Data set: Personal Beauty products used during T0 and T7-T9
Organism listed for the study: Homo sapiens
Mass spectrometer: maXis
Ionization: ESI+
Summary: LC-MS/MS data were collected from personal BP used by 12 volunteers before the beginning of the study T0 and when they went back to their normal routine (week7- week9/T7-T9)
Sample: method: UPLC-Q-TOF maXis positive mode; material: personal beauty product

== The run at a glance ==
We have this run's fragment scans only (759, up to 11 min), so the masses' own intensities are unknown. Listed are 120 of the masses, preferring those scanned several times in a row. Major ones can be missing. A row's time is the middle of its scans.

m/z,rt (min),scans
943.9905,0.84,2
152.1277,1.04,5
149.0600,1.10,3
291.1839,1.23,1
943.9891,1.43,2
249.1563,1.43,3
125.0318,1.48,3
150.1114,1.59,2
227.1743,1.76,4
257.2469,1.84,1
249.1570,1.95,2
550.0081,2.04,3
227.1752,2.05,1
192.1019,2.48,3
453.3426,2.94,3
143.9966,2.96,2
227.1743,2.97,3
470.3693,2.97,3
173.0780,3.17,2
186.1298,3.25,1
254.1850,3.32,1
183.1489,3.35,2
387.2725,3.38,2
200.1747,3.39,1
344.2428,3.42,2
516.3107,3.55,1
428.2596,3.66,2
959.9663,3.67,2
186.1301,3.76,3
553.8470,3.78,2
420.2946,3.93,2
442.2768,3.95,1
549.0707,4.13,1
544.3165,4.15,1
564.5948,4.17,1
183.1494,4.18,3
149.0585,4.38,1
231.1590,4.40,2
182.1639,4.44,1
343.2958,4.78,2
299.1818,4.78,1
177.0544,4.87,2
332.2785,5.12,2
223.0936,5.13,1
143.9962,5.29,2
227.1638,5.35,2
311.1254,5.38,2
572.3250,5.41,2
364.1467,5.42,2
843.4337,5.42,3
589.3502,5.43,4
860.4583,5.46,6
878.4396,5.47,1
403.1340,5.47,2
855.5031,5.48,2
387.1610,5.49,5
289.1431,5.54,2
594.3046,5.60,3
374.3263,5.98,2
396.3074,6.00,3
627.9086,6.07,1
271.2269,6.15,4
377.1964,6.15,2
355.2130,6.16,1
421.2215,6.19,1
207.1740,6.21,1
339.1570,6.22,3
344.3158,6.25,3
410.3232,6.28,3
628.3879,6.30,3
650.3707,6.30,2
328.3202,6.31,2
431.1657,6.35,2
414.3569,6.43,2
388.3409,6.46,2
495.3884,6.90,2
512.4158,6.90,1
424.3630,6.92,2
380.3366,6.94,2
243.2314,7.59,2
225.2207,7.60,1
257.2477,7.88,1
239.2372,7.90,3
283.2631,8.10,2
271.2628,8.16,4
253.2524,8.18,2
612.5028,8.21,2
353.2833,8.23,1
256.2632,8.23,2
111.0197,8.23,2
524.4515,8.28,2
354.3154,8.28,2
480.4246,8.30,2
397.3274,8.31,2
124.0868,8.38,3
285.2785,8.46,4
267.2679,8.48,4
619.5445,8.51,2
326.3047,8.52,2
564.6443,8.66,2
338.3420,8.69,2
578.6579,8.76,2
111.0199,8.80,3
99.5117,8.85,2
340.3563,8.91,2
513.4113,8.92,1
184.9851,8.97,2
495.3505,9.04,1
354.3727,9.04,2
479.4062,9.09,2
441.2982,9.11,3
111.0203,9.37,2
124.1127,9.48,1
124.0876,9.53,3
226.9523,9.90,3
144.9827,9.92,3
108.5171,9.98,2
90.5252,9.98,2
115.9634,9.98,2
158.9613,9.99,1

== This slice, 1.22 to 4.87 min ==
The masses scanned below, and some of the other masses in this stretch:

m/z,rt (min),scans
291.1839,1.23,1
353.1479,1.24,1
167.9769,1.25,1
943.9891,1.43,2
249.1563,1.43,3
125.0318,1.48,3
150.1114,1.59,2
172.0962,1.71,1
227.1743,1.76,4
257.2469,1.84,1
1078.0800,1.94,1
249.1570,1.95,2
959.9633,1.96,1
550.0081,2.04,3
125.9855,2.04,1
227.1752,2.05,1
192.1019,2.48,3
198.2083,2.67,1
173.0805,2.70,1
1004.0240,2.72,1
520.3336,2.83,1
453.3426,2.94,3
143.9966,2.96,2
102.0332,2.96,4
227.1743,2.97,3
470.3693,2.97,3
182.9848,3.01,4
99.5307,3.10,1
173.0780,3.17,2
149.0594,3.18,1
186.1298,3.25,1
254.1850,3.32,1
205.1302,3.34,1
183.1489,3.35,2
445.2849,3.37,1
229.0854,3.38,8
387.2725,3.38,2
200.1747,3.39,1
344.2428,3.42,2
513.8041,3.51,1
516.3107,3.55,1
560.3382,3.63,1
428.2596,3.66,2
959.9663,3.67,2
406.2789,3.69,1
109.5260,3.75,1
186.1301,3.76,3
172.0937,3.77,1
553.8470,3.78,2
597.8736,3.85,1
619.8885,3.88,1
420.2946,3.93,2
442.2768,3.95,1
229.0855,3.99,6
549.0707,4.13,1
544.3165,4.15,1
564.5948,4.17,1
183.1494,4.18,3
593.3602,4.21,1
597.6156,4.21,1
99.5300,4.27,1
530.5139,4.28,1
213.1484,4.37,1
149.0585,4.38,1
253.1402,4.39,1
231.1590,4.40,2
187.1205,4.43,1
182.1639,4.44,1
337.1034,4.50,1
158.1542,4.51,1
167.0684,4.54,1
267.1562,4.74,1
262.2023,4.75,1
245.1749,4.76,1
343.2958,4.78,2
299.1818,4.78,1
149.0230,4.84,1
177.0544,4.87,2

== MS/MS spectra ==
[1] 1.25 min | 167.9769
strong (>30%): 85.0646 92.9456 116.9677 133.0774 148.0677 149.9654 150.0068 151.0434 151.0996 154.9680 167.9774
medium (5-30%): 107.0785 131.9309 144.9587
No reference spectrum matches. No confident formula. Precursor loses H2O to 149.9654, C2H5NO2 to 92.9456.

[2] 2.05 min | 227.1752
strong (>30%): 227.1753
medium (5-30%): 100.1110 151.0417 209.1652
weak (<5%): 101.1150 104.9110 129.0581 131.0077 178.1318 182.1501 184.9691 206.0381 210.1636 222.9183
C12H23N2O2+; most likely C12H22N2O2 as [M+H]+. No structure assigned.
Peak assignments:
- m/z 227.1753 C12H23N2O2+ precursor
- m/z 209.1652 C12H21N2O+ (H2O lost)
- m/z 100.1110 C6H14N+

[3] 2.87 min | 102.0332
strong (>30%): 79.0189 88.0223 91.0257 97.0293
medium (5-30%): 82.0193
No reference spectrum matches. No confident formula.

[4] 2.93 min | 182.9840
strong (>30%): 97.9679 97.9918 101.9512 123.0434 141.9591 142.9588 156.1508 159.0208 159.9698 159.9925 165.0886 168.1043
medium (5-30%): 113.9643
Reads as inorganic or metal-containing ion. This scan alone may not settle the call.

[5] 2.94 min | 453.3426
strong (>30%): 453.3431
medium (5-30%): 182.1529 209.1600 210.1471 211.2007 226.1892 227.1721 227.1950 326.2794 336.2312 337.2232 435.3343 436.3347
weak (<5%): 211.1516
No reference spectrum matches. Ranked ion formulas (unconfirmed): C24H45N4O4+, score 0.18.

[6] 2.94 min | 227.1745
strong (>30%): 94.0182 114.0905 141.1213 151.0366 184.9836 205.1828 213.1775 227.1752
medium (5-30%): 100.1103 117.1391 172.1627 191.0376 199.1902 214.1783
Ion formula probably C12H23N2O2+. The call may need more than this one scan. Some main peaks are unassigned, so the spectrum may be mixed.

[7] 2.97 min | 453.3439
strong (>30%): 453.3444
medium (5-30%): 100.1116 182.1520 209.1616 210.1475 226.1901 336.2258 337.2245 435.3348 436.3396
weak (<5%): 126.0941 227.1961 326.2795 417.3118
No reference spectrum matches. Ranked ion formulas (unconfirmed): C24H45N4O4+, score 0.34. Precursor loses H2O to 435.3348. Low-mass fragments fit 100.1116 C6H14N+.

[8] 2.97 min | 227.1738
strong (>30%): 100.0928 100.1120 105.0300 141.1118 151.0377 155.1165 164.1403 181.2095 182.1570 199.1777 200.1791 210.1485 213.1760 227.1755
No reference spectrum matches. No confident formula. Precursor loses CO to 199.1777. Low-mass fragments fit 100.1120 C6H14N+.

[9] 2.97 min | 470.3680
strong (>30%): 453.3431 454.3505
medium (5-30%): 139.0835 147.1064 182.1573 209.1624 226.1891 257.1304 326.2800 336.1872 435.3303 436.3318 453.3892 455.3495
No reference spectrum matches. No confident formula. Precursor loses NH3 to 453.3431, H2O + NH3 to 435.3303.

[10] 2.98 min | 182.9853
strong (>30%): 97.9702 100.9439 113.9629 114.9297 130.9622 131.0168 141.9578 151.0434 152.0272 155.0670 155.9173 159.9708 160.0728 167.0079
Reads as inorganic or metal-containing ion. This scan alone may not settle the call.

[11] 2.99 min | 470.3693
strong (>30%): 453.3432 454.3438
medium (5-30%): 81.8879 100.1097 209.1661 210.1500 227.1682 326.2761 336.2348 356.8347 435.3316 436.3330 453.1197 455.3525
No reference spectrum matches. Ranked ion formulas (unconfirmed): C27H52NO3S+, score 0.10. Precursor loses NH3 to 453.3432, H2O + NH3 to 435.3316.

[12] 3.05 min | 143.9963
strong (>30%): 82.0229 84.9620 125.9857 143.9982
Reads as inorganic or metal-containing ion. This scan alone may not settle the call.

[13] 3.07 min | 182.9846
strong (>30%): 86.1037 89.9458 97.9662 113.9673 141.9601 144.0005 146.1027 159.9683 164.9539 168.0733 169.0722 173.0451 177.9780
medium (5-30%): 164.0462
Reads as inorganic or metal-containing ion. This scan alone may not settle the call.

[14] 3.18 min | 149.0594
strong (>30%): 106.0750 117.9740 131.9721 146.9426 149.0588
Ion formula probably C9H9O2+. Another ion of the same compound would help confirm this. Some main peaks are unassigned, so the spectrum may be mixed.

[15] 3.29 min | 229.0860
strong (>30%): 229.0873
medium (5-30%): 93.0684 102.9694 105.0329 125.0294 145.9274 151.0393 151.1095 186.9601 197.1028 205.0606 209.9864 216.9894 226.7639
C14H13O3+; most likely C14H12O3 as [M+H]+. No structure assigned.

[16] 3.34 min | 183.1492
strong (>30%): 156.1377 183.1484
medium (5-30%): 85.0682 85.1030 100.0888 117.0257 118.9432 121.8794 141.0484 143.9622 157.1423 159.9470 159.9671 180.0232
C10H19N2O+; most likely C10H18N2O as [M+H]+. No structure assigned. This scan alone may not settle the call.
Peak assignments:
- m/z 183.1484 C10H19N2O+ precursor
- m/z 156.1377 C9H18NO+ (HCN lost)

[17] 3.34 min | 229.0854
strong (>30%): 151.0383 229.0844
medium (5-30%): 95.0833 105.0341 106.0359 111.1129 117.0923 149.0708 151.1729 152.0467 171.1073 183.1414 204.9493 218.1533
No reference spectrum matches. Ranked ion formulas (unconfirmed): C14H13O3+, score 0.30. Precursor loses C6H6 to 151.0383. Low-mass fragments fit 117.0923 C6H13O2+.

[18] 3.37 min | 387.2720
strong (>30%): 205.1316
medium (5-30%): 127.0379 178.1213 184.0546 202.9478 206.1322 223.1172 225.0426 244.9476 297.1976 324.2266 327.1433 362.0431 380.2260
Appears at about the same time as scan 16, and the two masses fit one molecule, C10H18N2O, as [M+H]+ there and [2M+Na]+ here. The ion is then C20H36N4NaO2+.

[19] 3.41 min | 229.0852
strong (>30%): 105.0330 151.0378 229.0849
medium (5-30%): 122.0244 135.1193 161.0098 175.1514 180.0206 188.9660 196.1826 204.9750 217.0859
Ion formula probably C14H13O3+.

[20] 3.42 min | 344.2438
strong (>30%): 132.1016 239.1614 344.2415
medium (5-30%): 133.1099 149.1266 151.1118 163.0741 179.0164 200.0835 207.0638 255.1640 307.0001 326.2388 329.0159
Ion formula probably C18H34NO5+. Some main peaks are unassigned, so the spectrum may be mixed.

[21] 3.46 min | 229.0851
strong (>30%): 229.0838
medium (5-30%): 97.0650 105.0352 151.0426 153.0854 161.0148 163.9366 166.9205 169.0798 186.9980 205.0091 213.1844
Composition C14H13O3+; not identified further. This scan alone may not settle the call. Some main peaks are unassigned, so the spectrum may be mixed.

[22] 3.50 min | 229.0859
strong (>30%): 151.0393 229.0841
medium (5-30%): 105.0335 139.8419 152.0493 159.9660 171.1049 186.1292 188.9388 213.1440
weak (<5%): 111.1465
C14H13O3+; most likely C14H12O3 as [M+H]+. No structure assigned.

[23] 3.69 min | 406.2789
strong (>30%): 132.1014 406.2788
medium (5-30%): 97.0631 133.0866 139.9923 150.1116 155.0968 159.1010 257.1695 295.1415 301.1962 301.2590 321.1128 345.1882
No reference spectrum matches. No confident formula. Low-mass fragments fit 150.1116 C6H16NO3+.

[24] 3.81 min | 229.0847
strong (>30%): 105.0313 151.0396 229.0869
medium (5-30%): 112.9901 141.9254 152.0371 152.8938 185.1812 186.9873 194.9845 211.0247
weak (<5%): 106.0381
Ion formula probably C14H13O3+. This scan alone may not settle the call.

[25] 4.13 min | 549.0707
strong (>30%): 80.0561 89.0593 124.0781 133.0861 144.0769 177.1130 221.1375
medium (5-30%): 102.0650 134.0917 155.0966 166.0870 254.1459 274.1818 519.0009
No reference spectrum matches. No confident formula. Low-mass fragments fit 102.0650 C3H8N3O+, 89.0593 C4H9O2+. Commonly read as 89.0593 (polyethylene glycol unit), though other structures fit.

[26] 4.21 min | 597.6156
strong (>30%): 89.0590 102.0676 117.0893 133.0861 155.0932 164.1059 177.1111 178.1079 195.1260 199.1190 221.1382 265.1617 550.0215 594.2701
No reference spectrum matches. No confident formula. Low-mass fragments fit 89.0590 C4H9O2+. Commonly read as 89.0590 (polyethylene glycol unit), though other structures fit.

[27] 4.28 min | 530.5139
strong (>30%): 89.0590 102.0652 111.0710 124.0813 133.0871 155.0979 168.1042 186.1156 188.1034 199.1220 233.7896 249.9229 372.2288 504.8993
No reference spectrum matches. No confident formula. Low-mass fragments fit 102.0652 C3H8N3O+, 89.0590 C4H9O2+. Commonly read as 89.0590 (polyethylene glycol unit), though other structures fit.

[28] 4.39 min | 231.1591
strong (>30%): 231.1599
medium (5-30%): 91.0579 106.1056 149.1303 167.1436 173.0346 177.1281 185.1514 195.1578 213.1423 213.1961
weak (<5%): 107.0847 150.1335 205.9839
Composition C12H23O4+; not identified further.

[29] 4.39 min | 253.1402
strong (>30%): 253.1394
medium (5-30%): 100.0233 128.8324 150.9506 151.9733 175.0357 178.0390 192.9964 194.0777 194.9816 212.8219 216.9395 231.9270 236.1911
Composition C12H22NaO4+; not identified further. Another ion of the same compound would help confirm this.

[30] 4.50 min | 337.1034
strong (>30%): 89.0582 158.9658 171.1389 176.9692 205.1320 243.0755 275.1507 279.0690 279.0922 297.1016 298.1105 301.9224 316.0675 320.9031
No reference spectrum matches. No confident formula. Low-mass fragments fit 171.1389 C10H19O2+, 89.0582 C4H9O2+. Commonly read as 89.0582 (polyethylene glycol unit), though other structures fit.

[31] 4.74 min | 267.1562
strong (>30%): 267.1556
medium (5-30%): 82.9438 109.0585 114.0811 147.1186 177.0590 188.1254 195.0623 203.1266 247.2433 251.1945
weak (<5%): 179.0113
Ion formula probably C13H24NaO4+. Another ion of the same compound would help confirm this.

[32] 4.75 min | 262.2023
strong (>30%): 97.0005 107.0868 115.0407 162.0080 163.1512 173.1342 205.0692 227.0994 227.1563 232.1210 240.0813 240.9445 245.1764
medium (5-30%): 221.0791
Ion formula probably C13H28NO4+. Another ion of the same compound would help confirm this. Some main peaks are unassigned, so the spectrum may be mixed.

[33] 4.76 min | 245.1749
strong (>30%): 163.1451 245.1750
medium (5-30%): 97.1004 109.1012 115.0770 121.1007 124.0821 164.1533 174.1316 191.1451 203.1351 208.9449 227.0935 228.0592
C13H25O4+; most likely C13H24O4 as [M+H]+. No structure assigned. Some main peaks are unassigned, so the spectrum may be mixed.

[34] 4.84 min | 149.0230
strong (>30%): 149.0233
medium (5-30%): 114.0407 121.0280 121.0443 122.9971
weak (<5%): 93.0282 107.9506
Ion formula probably C8H5O3+. Possibly formed in the source.

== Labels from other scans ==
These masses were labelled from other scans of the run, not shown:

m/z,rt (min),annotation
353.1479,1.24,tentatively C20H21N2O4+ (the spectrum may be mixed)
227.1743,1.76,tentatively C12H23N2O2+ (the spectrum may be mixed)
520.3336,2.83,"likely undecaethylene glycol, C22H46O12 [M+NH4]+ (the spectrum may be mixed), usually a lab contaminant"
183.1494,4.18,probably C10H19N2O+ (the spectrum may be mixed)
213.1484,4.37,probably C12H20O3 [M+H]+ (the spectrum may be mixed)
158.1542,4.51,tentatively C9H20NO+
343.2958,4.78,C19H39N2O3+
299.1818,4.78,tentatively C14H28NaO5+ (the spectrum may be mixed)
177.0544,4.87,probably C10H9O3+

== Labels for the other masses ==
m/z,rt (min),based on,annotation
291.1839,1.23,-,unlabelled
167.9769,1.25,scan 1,unlabelled
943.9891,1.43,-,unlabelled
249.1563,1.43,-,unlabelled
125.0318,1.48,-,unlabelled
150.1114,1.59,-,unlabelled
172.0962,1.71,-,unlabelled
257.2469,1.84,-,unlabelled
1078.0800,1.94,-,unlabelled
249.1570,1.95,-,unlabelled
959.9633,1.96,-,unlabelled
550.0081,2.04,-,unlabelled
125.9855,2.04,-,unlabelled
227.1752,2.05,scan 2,probably C12H22N2O2 [M+H]+
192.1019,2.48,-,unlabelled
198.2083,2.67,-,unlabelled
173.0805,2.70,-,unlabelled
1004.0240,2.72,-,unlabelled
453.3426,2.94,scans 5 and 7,unlabelled
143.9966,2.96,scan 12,probably an inorganic or metal-containing ion
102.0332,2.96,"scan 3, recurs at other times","unlabelled (perhaps background, or a peak's tail)"
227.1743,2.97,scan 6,tentatively C12H23N2O2+ (the spectrum may be mixed)
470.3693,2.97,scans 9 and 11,unlabelled
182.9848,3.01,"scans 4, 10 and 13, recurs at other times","probably an inorganic or metal-containing ion (perhaps background, or a peak's tail)"
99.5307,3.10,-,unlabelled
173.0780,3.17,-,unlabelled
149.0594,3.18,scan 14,tentatively C9H9O2+ (the spectrum may be mixed)
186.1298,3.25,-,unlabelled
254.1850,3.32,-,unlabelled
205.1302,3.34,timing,probably [M+Na]+ of the molecule that gives 183.1489 (C10H18N2O)
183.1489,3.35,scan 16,probably C10H18N2O [M+H]+
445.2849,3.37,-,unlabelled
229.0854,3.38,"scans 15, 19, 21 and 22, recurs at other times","probably C14H12O3 [M+H]+ (perhaps background, or a peak's tail)"
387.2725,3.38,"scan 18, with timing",probably [2M+Na]+ of the molecule that gives 183.1489 (C10H18N2O)
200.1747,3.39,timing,probably [M+NH4]+ of the molecule that gives 183.1489 (C10H18N2O)
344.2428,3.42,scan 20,tentatively C18H34NO5+ (the spectrum may be mixed)
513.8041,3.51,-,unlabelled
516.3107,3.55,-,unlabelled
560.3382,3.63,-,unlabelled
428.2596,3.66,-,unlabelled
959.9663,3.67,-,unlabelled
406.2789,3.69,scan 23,unlabelled
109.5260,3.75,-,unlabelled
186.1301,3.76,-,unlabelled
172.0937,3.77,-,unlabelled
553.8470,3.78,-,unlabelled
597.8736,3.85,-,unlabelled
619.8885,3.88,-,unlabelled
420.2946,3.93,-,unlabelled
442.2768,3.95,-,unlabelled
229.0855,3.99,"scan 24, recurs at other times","tentatively C14H13O3+ (perhaps background, or a peak's tail)"
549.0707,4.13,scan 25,unlabelled
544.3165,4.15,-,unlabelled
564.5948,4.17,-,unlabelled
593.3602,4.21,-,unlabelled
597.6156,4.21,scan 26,unlabelled
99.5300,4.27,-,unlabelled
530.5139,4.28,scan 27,unlabelled
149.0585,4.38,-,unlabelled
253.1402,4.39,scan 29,probably C12H22NaO4+
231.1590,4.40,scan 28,probably C12H23O4+
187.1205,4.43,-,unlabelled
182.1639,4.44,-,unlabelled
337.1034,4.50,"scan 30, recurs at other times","unlabelled (perhaps background, or a peak's tail)"
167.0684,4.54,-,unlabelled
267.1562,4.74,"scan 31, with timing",probably [M+Na]+ of the molecule that gives 245.1749 (C13H24O4)
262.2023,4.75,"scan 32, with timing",probably [M+NH4]+ of the molecule that gives 245.1749 (C13H24O4)
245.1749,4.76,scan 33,probably C13H24O4 [M+H]+ (the spectrum may be mixed)
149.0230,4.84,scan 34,tentatively C8H5O3+

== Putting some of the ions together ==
- At 3.35 min, 4 masses probably come from one molecule, C10H18N2O: 183.1489 [M+H]+, 205.1302 [M+Na]+, 200.1747 [M+NH4]+ and 387.2725 [2M+Na]+.
- At 4.76 min, 3 masses probably come from one molecule, C13H24O4: 245.1749 [M+H]+, 267.1562 [M+Na]+ and 262.2023 [M+NH4]+.